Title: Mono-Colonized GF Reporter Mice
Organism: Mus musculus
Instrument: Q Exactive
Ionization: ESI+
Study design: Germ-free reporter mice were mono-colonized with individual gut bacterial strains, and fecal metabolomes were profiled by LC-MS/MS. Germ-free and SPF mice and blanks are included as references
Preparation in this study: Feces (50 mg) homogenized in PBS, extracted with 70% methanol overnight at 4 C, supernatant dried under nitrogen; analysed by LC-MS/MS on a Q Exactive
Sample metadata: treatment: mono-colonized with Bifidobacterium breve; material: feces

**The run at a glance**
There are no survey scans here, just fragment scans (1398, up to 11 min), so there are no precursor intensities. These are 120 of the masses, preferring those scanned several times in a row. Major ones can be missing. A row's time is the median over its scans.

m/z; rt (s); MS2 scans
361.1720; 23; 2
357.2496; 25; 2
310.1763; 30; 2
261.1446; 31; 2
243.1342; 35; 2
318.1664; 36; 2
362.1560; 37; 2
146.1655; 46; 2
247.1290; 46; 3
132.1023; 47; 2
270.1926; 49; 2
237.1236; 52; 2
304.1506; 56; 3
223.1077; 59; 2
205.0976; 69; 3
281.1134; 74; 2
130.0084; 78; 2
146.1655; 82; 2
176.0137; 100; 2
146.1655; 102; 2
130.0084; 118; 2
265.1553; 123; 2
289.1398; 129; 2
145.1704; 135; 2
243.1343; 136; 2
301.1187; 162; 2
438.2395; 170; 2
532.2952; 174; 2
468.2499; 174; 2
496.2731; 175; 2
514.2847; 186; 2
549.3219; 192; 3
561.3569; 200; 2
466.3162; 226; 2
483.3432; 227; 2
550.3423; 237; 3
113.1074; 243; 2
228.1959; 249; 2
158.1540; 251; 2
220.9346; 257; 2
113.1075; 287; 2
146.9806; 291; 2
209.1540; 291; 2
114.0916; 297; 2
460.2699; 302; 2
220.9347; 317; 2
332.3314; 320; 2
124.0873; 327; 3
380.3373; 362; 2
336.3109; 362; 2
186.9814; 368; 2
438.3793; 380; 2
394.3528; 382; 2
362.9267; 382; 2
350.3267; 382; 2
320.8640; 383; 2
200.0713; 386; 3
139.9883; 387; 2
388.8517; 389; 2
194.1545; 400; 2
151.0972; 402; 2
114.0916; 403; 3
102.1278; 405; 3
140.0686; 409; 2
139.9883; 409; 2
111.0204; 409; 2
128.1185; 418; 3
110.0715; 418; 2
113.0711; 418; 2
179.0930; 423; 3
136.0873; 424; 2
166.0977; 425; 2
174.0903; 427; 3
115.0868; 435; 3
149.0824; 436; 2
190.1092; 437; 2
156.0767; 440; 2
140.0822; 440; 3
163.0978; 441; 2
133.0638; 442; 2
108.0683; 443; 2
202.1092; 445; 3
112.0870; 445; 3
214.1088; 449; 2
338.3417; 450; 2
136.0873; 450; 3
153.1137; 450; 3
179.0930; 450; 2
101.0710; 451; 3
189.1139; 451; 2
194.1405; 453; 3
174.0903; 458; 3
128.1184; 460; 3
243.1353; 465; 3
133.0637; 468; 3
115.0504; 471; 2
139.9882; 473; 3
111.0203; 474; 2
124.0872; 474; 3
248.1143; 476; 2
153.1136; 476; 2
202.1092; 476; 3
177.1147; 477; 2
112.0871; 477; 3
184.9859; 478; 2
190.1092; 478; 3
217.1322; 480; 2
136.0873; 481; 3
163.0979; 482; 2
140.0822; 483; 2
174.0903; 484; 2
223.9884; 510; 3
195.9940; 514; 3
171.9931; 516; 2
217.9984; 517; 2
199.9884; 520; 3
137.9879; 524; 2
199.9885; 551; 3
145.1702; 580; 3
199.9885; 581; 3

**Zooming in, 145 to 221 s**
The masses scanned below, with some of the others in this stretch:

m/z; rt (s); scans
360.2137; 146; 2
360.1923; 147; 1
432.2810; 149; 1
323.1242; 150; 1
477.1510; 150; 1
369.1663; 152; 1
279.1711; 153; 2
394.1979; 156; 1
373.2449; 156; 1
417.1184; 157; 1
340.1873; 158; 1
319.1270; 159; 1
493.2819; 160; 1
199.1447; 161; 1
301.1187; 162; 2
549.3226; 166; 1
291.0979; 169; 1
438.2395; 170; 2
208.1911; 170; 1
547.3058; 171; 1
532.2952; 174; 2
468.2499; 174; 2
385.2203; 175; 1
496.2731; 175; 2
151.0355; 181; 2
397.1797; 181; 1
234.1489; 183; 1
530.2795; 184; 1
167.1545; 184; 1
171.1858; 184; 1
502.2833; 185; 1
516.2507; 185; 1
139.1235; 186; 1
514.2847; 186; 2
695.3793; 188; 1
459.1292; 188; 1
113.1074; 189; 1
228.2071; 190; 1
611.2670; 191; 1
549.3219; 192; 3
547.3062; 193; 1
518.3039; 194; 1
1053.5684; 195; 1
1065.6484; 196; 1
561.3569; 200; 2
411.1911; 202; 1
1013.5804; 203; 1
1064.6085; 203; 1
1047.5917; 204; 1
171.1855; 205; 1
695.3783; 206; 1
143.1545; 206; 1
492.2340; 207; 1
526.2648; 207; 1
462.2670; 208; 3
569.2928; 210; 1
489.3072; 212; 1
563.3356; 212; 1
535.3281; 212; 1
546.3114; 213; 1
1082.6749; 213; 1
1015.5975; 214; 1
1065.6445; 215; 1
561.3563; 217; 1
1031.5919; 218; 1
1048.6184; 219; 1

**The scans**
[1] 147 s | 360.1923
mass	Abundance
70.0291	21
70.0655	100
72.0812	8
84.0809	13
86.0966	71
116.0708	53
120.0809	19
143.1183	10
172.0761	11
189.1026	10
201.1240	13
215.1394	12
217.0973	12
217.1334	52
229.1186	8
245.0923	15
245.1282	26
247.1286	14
Likely formula C19H25N3O4 ([M+H]+, ion C19H26N3O4+).
Ranked candidates for C19H25N3O4 [M+H]+: Pro-Phe-Pro, O=C(NC(Cc1ccccc1)C(=O)N1CCCC1C(=O)O)C1CCCN1: 49%; Phe-Pro-Pro, NC(Cc1ccccc1)C(=O)N1CCCC1C(=O)N1CCCC1C(=O)O: 6%; none of these: 45%
Annotated peaks: m/z 70.0291 C3H4NO+; m/z 70.0655 C4H8N+; m/z 72.0812 C4H10N+; m/z 84.0809 C5H10N+; m/z 86.0966 C5H12N+; m/z 116.0708 C5H10NO2+; m/z 120.0809 C8H10N+; m/z 143.1183 C7H15N2O+; m/z 172.0761 C11H10NO+; m/z 189.1026 C11H13N2O+; m/z 201.1240 C9H17N2O3+; m/z 215.1394 C10H19N2O3+; m/z 217.0973 C12H13N2O2+; m/z 217.1334 C13H17N2O+; m/z 229.1186 C10H17N2O4+; m/z 245.0923 C13H13N2O3+; m/z 245.1282 C14H17N2O2+

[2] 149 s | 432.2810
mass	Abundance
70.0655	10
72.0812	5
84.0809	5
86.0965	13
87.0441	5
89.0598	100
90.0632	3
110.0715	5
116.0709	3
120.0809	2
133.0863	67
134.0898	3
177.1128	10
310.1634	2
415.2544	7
[M+NH4]+ of C18H38O10, probably Nonaethylene glycol, OCCOCCOCCOCCOCCOCCOCCOCCOCCO. Likely class: Organooxygen compounds.
Ranked candidates for C18H38O10 [M+NH4]+: Nonaethylene glycol, OCCOCCOCCOCCOCCOCCOCCOCCOCCO: 83%; none of these: 17%
Annotated peaks: m/z 87.0441 C4H7O2+; m/z 89.0598 C4H9O2+ from *CCOCCO; m/z 133.0863 C6H13O3+ from *CCOCCOCCO; m/z 177.1128 C8H17O4+ from *CCOCCOCCOCCO; m/z 415.2544 C18H39O10+ loss of NH3

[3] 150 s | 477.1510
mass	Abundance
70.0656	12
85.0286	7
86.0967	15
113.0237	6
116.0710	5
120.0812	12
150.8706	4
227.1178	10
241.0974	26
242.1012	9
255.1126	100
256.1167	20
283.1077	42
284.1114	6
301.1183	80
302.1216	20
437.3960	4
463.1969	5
Likely formula C22H24N2O10 ([M+H]+, ion C22H25N2O10+).
Annotated peaks: m/z 70.0656 C4H8N+; m/z 85.0286 C4H5O2+; m/z 86.0967 C5H12N+; m/z 113.0237 C5H5O3+; m/z 116.0710 C5H10NO2+; m/z 120.0812 C8H10N+; m/z 227.1178 C14H15N2O+; m/z 241.0974 C14H13N2O2+; m/z 255.1126 C15H15N2O2+; m/z 283.1077 C16H15N2O3+; m/z 301.1183 C16H17N2O4+

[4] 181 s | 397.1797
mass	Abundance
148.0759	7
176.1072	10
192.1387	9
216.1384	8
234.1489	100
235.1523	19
Likely formula C19H28N2O5S ([M+H]+, ion C19H29N2O5S+). Likely class: Carboxylic acids and derivatives.
Annotated peaks: m/z 148.0759 C9H10NO+; m/z 176.1072 C11H14NO+; m/z 192.1387 C12H18NO+; m/z 216.1384 C14H18NO+; m/z 234.1489 C14H20NO2+

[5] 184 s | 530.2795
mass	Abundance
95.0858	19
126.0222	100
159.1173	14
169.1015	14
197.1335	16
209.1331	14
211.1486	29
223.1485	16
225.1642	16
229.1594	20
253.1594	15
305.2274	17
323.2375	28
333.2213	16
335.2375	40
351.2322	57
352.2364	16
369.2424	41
Best ion formula, uncertain: C26H44NO8S+. Likely class: Steroids and steroid derivatives.
Annotated peaks: m/z 95.0858 C7H11+; m/z 126.0222 C2H8NO3S+; m/z 159.1173 C12H15+; m/z 169.1015 C13H13+; m/z 197.1335 C15H17+; m/z 209.1331 C16H17+; m/z 211.1486 C16H19+; m/z 223.1485 C17H19+; m/z 225.1642 C17H21+; m/z 229.1594 C16H21O+; m/z 253.1594 C18H21O+; m/z 305.2274 C23H29+; m/z 323.2375 C23H31O+; m/z 333.2213 C24H29O+; m/z 335.2375 C24H31O+; m/z 351.2322 C24H31O2+; m/z 369.2424 C24H33O3+

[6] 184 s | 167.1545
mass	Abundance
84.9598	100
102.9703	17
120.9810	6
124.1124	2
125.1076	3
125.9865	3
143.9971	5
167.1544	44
Best ion formula, uncertain: C10H19N2+. The call may need more than this one scan. Much of the strong signal is not assigned to this ion.

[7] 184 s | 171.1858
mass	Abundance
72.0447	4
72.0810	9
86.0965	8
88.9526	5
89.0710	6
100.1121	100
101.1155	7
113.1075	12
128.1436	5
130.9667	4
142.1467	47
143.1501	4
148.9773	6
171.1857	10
Likely formula C10H22N2 ([M+H]+, ion C10H23N2+).
Ranked candidates for C10H22N2 [M+H]+: N,N,N',N'-tetraethylethene-1,2-diamine, CCN(C=CN(CC)CC)CC: 17%; none of these: 83%
Annotated peaks: m/z 72.0810 C4H10N+ loss of C6H13N; m/z 86.0965 C5H12N+ loss of C5H11N; m/z 100.1121 C6H14N+ loss of C4H9N; m/z 113.1075 C6H13N2+ loss of C4H10; m/z 128.1436 C8H18N+ loss of C2H5N; m/z 171.1857 C10H23N2+ precursor

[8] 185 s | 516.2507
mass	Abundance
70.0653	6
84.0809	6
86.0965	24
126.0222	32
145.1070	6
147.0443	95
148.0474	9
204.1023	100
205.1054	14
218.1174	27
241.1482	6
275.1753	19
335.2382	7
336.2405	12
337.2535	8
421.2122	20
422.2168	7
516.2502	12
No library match. Formula: undetermined. Small ions: 86.0965 C5H12N+, 84.0809 C5H10N+, 70.0653 C4H8N+. Possible markers: 86.0965 (leucine or isoleucine immonium).

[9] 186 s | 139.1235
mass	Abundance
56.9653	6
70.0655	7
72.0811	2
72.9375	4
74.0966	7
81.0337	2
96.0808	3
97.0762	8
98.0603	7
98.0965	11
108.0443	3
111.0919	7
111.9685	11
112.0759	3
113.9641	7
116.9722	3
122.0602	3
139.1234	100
Best ion formula, uncertain: C8H15N2+. The call may need more than this one scan.

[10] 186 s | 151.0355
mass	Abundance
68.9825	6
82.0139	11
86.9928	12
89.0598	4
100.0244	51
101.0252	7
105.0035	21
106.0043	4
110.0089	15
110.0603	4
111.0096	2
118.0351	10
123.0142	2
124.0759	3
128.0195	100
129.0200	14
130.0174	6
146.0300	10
Probably not a sample metabolite as such: magnesium adduct ion, MgC5H7N2O2+.

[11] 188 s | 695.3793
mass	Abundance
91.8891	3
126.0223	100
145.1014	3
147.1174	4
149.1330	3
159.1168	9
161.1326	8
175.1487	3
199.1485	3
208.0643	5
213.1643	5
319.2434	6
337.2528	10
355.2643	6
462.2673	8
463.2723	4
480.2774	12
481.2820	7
Likely formula C32H55NO12S ([M+NH4]+, ion C32H59N2O12S+). Likely class: Steroids and steroid derivatives.
Annotated peaks: m/z 126.0223 C2H8NO3S+; m/z 147.1174 C11H15+; m/z 159.1168 C12H15+; m/z 161.1326 C12H17+; m/z 208.0643 C7H14NO4S+; m/z 213.1643 C16H21+; m/z 319.2434 C24H31+; m/z 355.2643 C24H35O2+

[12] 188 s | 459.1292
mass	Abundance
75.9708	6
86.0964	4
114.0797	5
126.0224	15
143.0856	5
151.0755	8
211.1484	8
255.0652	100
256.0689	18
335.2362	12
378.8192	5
Best ion formula, uncertain: C23H23O10+.
Annotated peaks: m/z 143.0856 C11H11+; m/z 151.0755 C9H11O2+; m/z 211.1484 C16H19+; m/z 255.0652 C15H11O4+

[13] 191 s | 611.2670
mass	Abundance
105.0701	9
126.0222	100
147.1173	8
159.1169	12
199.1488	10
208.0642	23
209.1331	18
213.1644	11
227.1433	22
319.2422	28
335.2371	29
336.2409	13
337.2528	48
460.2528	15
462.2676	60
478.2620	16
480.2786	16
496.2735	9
Likely formula C26H43NO10S2 ([M+NH4]+, ion C26H47N2O10S2+).
Ranked candidates for C26H43NO10S2 [M+NH4]+: CC(CCC(=O)NCCS(=O)(=O)O)C1CCC2C3C(O)C=C4CC(OS(=O)(=O)O)CCC4(C)C3CC(O)C12C: 14%; CC(CCC(=O)NCCS(=O)(=O)O)C1CCC2C3C(OS(=O)(=O)O)CC4CC(=O)CCC4(C)C3CC(O)C12C (in silico): 6%; CC(CCC(=O)NCCS(=O)(=O)O)C1CCC2C3C(O)CC4CC(=O)CCC4(C)C3CC(OS(=O)(=O)O)C12C (in silico): 3%; none of these: 77%
Annotated peaks: m/z 105.0701 C8H9+; m/z 126.0222 C2H8NO3S+; m/z 147.1173 C11H15+; m/z 159.1169 C12H15+; m/z 199.1488 C15H19+; m/z 208.0642 C7H14NO4S+; m/z 213.1644 C16H21+; m/z 227.1433 C16H19O+; m/z 460.2528 C22H38NO9+

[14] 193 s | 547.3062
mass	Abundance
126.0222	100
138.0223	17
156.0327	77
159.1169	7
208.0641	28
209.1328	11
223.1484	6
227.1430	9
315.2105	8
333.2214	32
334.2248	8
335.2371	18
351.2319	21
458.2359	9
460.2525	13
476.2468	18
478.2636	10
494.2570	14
Best ion formula, uncertain: C26H47N2O8S+. This scan alone may not settle the call.
Annotated peaks: m/z 126.0222 C2H8NO3S+; m/z 138.0223 C3H8NO3S+; m/z 156.0327 C3H10NO4S+; m/z 159.1169 C12H15+; m/z 208.0641 C7H14NO4S+; m/z 227.1430 C16H19O+; m/z 315.2105 C16H31N2O2S+; m/z 458.2359 C26H36NO4S+; m/z 476.2468 C26H38NO5S+; m/z 494.2570 C26H40NO6S+ loss of 2 H2O + NH3

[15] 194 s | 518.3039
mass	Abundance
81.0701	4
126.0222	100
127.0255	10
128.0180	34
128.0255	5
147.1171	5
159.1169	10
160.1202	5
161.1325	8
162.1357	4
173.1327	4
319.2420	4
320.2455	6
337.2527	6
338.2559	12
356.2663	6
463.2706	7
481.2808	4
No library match. Formula: undetermined. Small ions: 161.1325 C12H17+, 159.1169 C12H15+.

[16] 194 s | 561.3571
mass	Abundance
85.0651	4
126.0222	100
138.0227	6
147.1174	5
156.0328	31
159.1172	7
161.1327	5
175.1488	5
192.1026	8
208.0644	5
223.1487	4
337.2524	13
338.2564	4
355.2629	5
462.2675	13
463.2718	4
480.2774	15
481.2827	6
Likely formula C28H49NO7S ([M+NH4]+, ion C28H53N2O7S+). Likely class: Steroids and steroid derivatives. This scan alone may not settle the call.
Ranked candidates for C28H49NO7S [M+NH4]+: CCC1C(O)C2C3CCC(C(C)CCC(=O)NCCS(=O)(=O)O)C3(C)CC(O)C2C2(C)CCC(O)CC12: 16%; CCOC1CC2CC(O)CCC2(C)C2CC(O)C3(C)C(C(C)CCC(=O)NCCS(=O)(=O)O)CCC3C12 (in silico): 5%; CCOC1CCC2(C)C(C1)CC(O)C1C2CC(O)C2(C)C(C(C)CCC(=O)NCCS(=O)(=O)O)CCC12 (in silico): 4%; none of these: 75%
Annotated peaks: m/z 85.0651 C5H9O+; m/z 126.0222 C2H8NO3S+; m/z 138.0227 C3H8NO3S+; m/z 147.1174 C11H15+; m/z 156.0328 C3H10NO4S+; m/z 159.1172 C12H15+; m/z 161.1327 C12H17+; m/z 175.1488 C13H19+; m/z 192.1026 C11H14NO2+; m/z 208.0644 C7H14NO4S+; m/z 337.2524 C16H37N2O3S+; m/z 462.2675 C26H40NO4S+; m/z 480.2774 C26H42NO5S+

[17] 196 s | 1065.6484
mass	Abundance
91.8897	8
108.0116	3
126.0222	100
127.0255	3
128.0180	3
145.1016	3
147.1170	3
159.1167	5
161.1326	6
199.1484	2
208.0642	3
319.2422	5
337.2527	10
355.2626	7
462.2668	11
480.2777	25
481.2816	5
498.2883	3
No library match. Formula: undetermined. Small ions: 161.1326 C12H17+, 159.1167 C12H15+.

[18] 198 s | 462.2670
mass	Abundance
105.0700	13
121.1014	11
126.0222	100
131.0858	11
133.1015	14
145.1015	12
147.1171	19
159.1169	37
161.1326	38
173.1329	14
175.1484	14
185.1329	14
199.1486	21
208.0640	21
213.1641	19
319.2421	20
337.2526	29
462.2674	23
Best ion formula, uncertain: C26H40NO4S+.
Annotated peaks: m/z 105.0700 C8H9+; m/z 121.1014 C9H13+; m/z 126.0222 C2H8NO3S+; m/z 131.0858 C10H11+; m/z 133.1015 C10H13+; m/z 145.1015 C11H13+; m/z 147.1171 C11H15+; m/z 159.1169 C12H15+; m/z 161.1326 C12H17+; m/z 173.1329 C13H17+; m/z 175.1484 C13H19+; m/z 185.1329 C14H17+; m/z 199.1486 C15H19+; m/z 208.0640 C7H14NO4S+; m/z 213.1641 C16H21+; m/z 319.2421 C24H31+; m/z 337.2526 C24H33O+; m/z 462.2674 C26H40NO4S+ precursor

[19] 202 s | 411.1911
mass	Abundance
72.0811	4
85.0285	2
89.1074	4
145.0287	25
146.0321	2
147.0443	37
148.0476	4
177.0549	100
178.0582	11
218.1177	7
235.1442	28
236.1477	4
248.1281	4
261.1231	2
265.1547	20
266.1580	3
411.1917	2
[M+H]+ of C23H26N2O5, probably COc1cc(C=CC(=O)NCCCCNC(=O)C=Cc2ccc(O)cc2)ccc1O. Likely class: Cinnamic acids and derivatives.
Ranked candidates for C23H26N2O5 [M+H]+: COc1cc(C=CC(=O)NCCCCNC(=O)C=Cc2ccc(O)cc2)ccc1O: 72%; Coumaroyl feruloylputrescine, COc1cc(C=CC(=O)N(CCCCN)C(=O)C=Cc2ccc(O)cc2)ccc1O: 4%; none of these: 24%
Annotated peaks: m/z 89.1074 C4H13N2+; m/z 145.0287 C9H5O2+; m/z 147.0443 C9H7O2+ coumaroyl acylium; m/z 177.0549 C10H9O3+ feruloyl acylium; m/z 218.1177 C13H16NO2+ from *CCCCNC(=O)C=Cc1ccc(O)cc1; m/z 235.1442 C13H19N2O2+ from *NCCCCNC(=O)C=Cc1ccc(O)cc1; m/z 265.1547 C14H21N2O3+; m/z 411.1917 C23H27N2O5+ precursor

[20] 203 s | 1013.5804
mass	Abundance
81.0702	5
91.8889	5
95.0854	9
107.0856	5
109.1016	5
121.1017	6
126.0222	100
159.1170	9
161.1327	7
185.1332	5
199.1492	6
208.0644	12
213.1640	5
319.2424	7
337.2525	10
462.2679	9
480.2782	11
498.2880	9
Best ion formula, uncertain: C52H89N2O13S2+. This ion alone may not settle the call.
Annotated peaks: m/z 81.0702 C6H9+; m/z 95.0854 C7H11+; m/z 107.0856 C8H11+; m/z 109.1016 C8H13+; m/z 121.1017 C9H13+; m/z 126.0222 C2H8NO3S+; m/z 159.1170 C12H15+; m/z 161.1327 C12H17+; m/z 185.1332 C14H17+; m/z 199.1492 C15H19+; m/z 208.0644 C7H14NO4S+; m/z 213.1640 C16H21+; m/z 462.2679 C26H40NO4S+; m/z 480.2782 C26H42NO5S+

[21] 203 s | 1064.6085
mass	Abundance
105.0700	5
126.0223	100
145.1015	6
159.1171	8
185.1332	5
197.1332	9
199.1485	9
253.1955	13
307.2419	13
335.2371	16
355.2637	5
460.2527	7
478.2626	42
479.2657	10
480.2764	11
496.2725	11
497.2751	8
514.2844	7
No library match. Formula: undetermined. Small ions: 159.1171 C12H15+, 145.1015 C11H13+, 105.0700 C8H9+.

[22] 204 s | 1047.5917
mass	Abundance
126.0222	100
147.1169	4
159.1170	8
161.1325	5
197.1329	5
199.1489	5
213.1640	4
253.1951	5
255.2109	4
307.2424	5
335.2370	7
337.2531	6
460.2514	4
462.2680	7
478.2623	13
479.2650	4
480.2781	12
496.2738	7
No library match. Formula: undetermined. Small ions: 161.1325 C12H17+, 159.1170 C12H15+.

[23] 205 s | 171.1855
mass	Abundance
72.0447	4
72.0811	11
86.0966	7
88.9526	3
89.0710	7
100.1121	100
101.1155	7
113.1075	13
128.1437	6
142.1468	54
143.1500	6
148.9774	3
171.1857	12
Likely formula C10H22N2 ([M+H]+, ion C10H23N2+).
Ranked candidates for C10H22N2 [M+H]+: N,N,N',N'-tetraethylethene-1,2-diamine, CCN(C=CN(CC)CC)CC: 17%; none of these: 83%
Annotated peaks: m/z 72.0811 C4H10N+ loss of C6H13N; m/z 86.0966 C5H12N+ loss of C5H11N; m/z 100.1121 C6H14N+ loss of C4H9N; m/z 113.1075 C6H13N2+ loss of C4H10; m/z 128.1437 C8H18N+ loss of C2H5N; m/z 171.1857 C10H23N2+ precursor

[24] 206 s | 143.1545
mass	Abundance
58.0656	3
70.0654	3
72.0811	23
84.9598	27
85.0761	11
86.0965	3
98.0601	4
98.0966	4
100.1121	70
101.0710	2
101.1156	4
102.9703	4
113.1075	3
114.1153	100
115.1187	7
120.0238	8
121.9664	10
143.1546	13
Likely formula C8H18N2 ([M+H]+, ion C8H19N2+).
Annotated peaks: m/z 72.0811 C4H10N+ loss of C4H9N; m/z 85.0761 C4H9N2+ loss of C4H10; m/z 100.1121 C6H14N+ loss of C2H5N; m/z 143.1546 C8H19N2+ precursor

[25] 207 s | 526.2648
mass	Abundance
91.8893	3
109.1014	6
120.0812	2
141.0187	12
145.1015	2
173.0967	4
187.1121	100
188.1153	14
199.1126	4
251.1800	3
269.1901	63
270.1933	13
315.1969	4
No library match. Formula: undetermined. Small ions: 141.0187 C6H5O4+, 109.1014 C8H13+.

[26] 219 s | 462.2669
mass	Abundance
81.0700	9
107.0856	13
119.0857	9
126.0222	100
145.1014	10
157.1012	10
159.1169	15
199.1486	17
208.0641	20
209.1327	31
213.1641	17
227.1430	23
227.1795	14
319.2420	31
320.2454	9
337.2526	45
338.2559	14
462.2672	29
Best ion formula, uncertain: C26H40NO4S+. May be an in-source fragment.
Annotated peaks: m/z 81.0700 C6H9+; m/z 107.0856 C8H11+; m/z 119.0857 C9H11+; m/z 126.0222 C2H8NO3S+; m/z 145.1014 C11H13+; m/z 157.1012 C12H13+; m/z 159.1169 C12H15+; m/z 199.1486 C15H19+; m/z 208.0641 C7H14NO4S+; m/z 209.1327 C16H17+; m/z 213.1641 C16H21+; m/z 227.1430 C16H19O+; m/z 227.1795 C17H23+; m/z 319.2420 C24H31+; m/z 337.2526 C24H33O+; m/z 462.2672 C26H40NO4S+ precursor

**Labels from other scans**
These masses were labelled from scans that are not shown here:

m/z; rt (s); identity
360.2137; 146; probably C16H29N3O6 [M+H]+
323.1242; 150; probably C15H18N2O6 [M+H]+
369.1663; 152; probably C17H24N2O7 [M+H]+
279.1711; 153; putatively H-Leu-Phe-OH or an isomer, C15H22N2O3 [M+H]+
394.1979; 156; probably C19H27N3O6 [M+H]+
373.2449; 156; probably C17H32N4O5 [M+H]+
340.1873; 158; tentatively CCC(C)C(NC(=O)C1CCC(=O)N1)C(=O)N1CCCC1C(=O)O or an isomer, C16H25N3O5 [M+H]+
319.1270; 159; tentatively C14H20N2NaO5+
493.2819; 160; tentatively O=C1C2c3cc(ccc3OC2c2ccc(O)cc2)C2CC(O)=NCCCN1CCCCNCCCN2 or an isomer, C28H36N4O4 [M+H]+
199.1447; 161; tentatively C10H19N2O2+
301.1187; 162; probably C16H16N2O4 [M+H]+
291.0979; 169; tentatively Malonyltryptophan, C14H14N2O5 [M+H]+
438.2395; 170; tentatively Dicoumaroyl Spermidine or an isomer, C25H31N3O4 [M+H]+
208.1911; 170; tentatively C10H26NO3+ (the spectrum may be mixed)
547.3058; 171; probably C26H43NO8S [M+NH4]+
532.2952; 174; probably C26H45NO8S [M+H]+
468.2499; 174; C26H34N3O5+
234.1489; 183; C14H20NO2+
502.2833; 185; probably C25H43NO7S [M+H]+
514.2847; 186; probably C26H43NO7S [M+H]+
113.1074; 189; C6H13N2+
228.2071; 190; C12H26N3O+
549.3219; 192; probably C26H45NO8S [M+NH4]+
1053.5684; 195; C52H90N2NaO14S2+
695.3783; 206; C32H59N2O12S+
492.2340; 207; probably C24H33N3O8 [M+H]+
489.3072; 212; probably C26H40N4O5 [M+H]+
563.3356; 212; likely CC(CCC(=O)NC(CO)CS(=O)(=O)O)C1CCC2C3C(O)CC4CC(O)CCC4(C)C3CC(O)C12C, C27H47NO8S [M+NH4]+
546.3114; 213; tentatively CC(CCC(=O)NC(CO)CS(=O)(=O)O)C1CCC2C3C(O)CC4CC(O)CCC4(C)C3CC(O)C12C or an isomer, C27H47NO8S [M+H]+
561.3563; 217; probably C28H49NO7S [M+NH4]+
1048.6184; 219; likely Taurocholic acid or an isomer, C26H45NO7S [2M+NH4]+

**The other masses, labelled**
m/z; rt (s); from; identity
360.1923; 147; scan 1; probably C19H25N3O4 [M+H]+
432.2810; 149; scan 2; likely Nonaethylene glycol, C18H38O10 [M+NH4]+, usually a lab contaminant
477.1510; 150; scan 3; probably C22H24N2O10 [M+H]+
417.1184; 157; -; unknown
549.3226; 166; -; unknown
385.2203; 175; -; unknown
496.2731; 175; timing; probably [M+H-2H2O]+ of the molecule that gives 532.2952 (C26H45NO8S)
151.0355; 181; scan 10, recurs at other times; probably a magnesium adduct ion (perhaps background, or a peak's tail)
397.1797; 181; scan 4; probably C19H28N2O5S [M+H]+
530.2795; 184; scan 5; tentatively C26H44NO8S+
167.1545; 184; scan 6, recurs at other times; tentatively C10H19N2+ (the spectrum may be mixed) (perhaps background, or a peak's tail)
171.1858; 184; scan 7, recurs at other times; probably C10H22N2 [M+H]+ (perhaps background, or a peak's tail)
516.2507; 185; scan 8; unknown
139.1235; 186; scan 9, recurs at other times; tentatively C8H15N2+ (perhaps background, or a peak's tail)
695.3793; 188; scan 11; probably C32H55NO12S [M+NH4]+
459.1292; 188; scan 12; tentatively C23H23O10+
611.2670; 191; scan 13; probably C26H43NO10S2 [M+NH4]+
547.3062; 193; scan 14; tentatively C26H47N2O8S+
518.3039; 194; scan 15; unknown
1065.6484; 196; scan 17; unknown
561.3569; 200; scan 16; probably C28H49NO7S [M+NH4]+
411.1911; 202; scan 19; likely COc1cc(C=CC(=O)NCCCCNC(=O)C=Cc2ccc(O)cc2)ccc1O, C23H26N2O5 [M+H]+
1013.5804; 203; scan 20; tentatively C52H89N2O13S2+
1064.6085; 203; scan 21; unknown
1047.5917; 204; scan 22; unknown
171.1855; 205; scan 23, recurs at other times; probably C10H22N2 [M+H]+ (perhaps background, or a peak's tail)
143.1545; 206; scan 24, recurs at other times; probably C8H18N2 [M+H]+ (perhaps background, or a peak's tail)
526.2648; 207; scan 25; unknown
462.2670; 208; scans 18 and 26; tentatively C26H40NO4S+
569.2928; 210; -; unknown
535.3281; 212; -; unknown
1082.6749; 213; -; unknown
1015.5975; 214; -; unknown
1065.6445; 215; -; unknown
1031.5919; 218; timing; probably [2M+H]+ of the molecule that gives 1048.6184 (likely Taurocholic acid or an isomer)

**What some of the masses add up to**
- At 174 s, 2 masses probably come from one molecule, C26H45NO8S: 532.2952 [M+H]+ and 496.2731 [M+H-2H2O]+.
- At 219 s, 2 masses probably come from one molecule, likely Taurocholic acid or an isomer (C26H45NO7S): 1048.6184 [2M+NH4]+ and 1031.5919 [2M+H]+.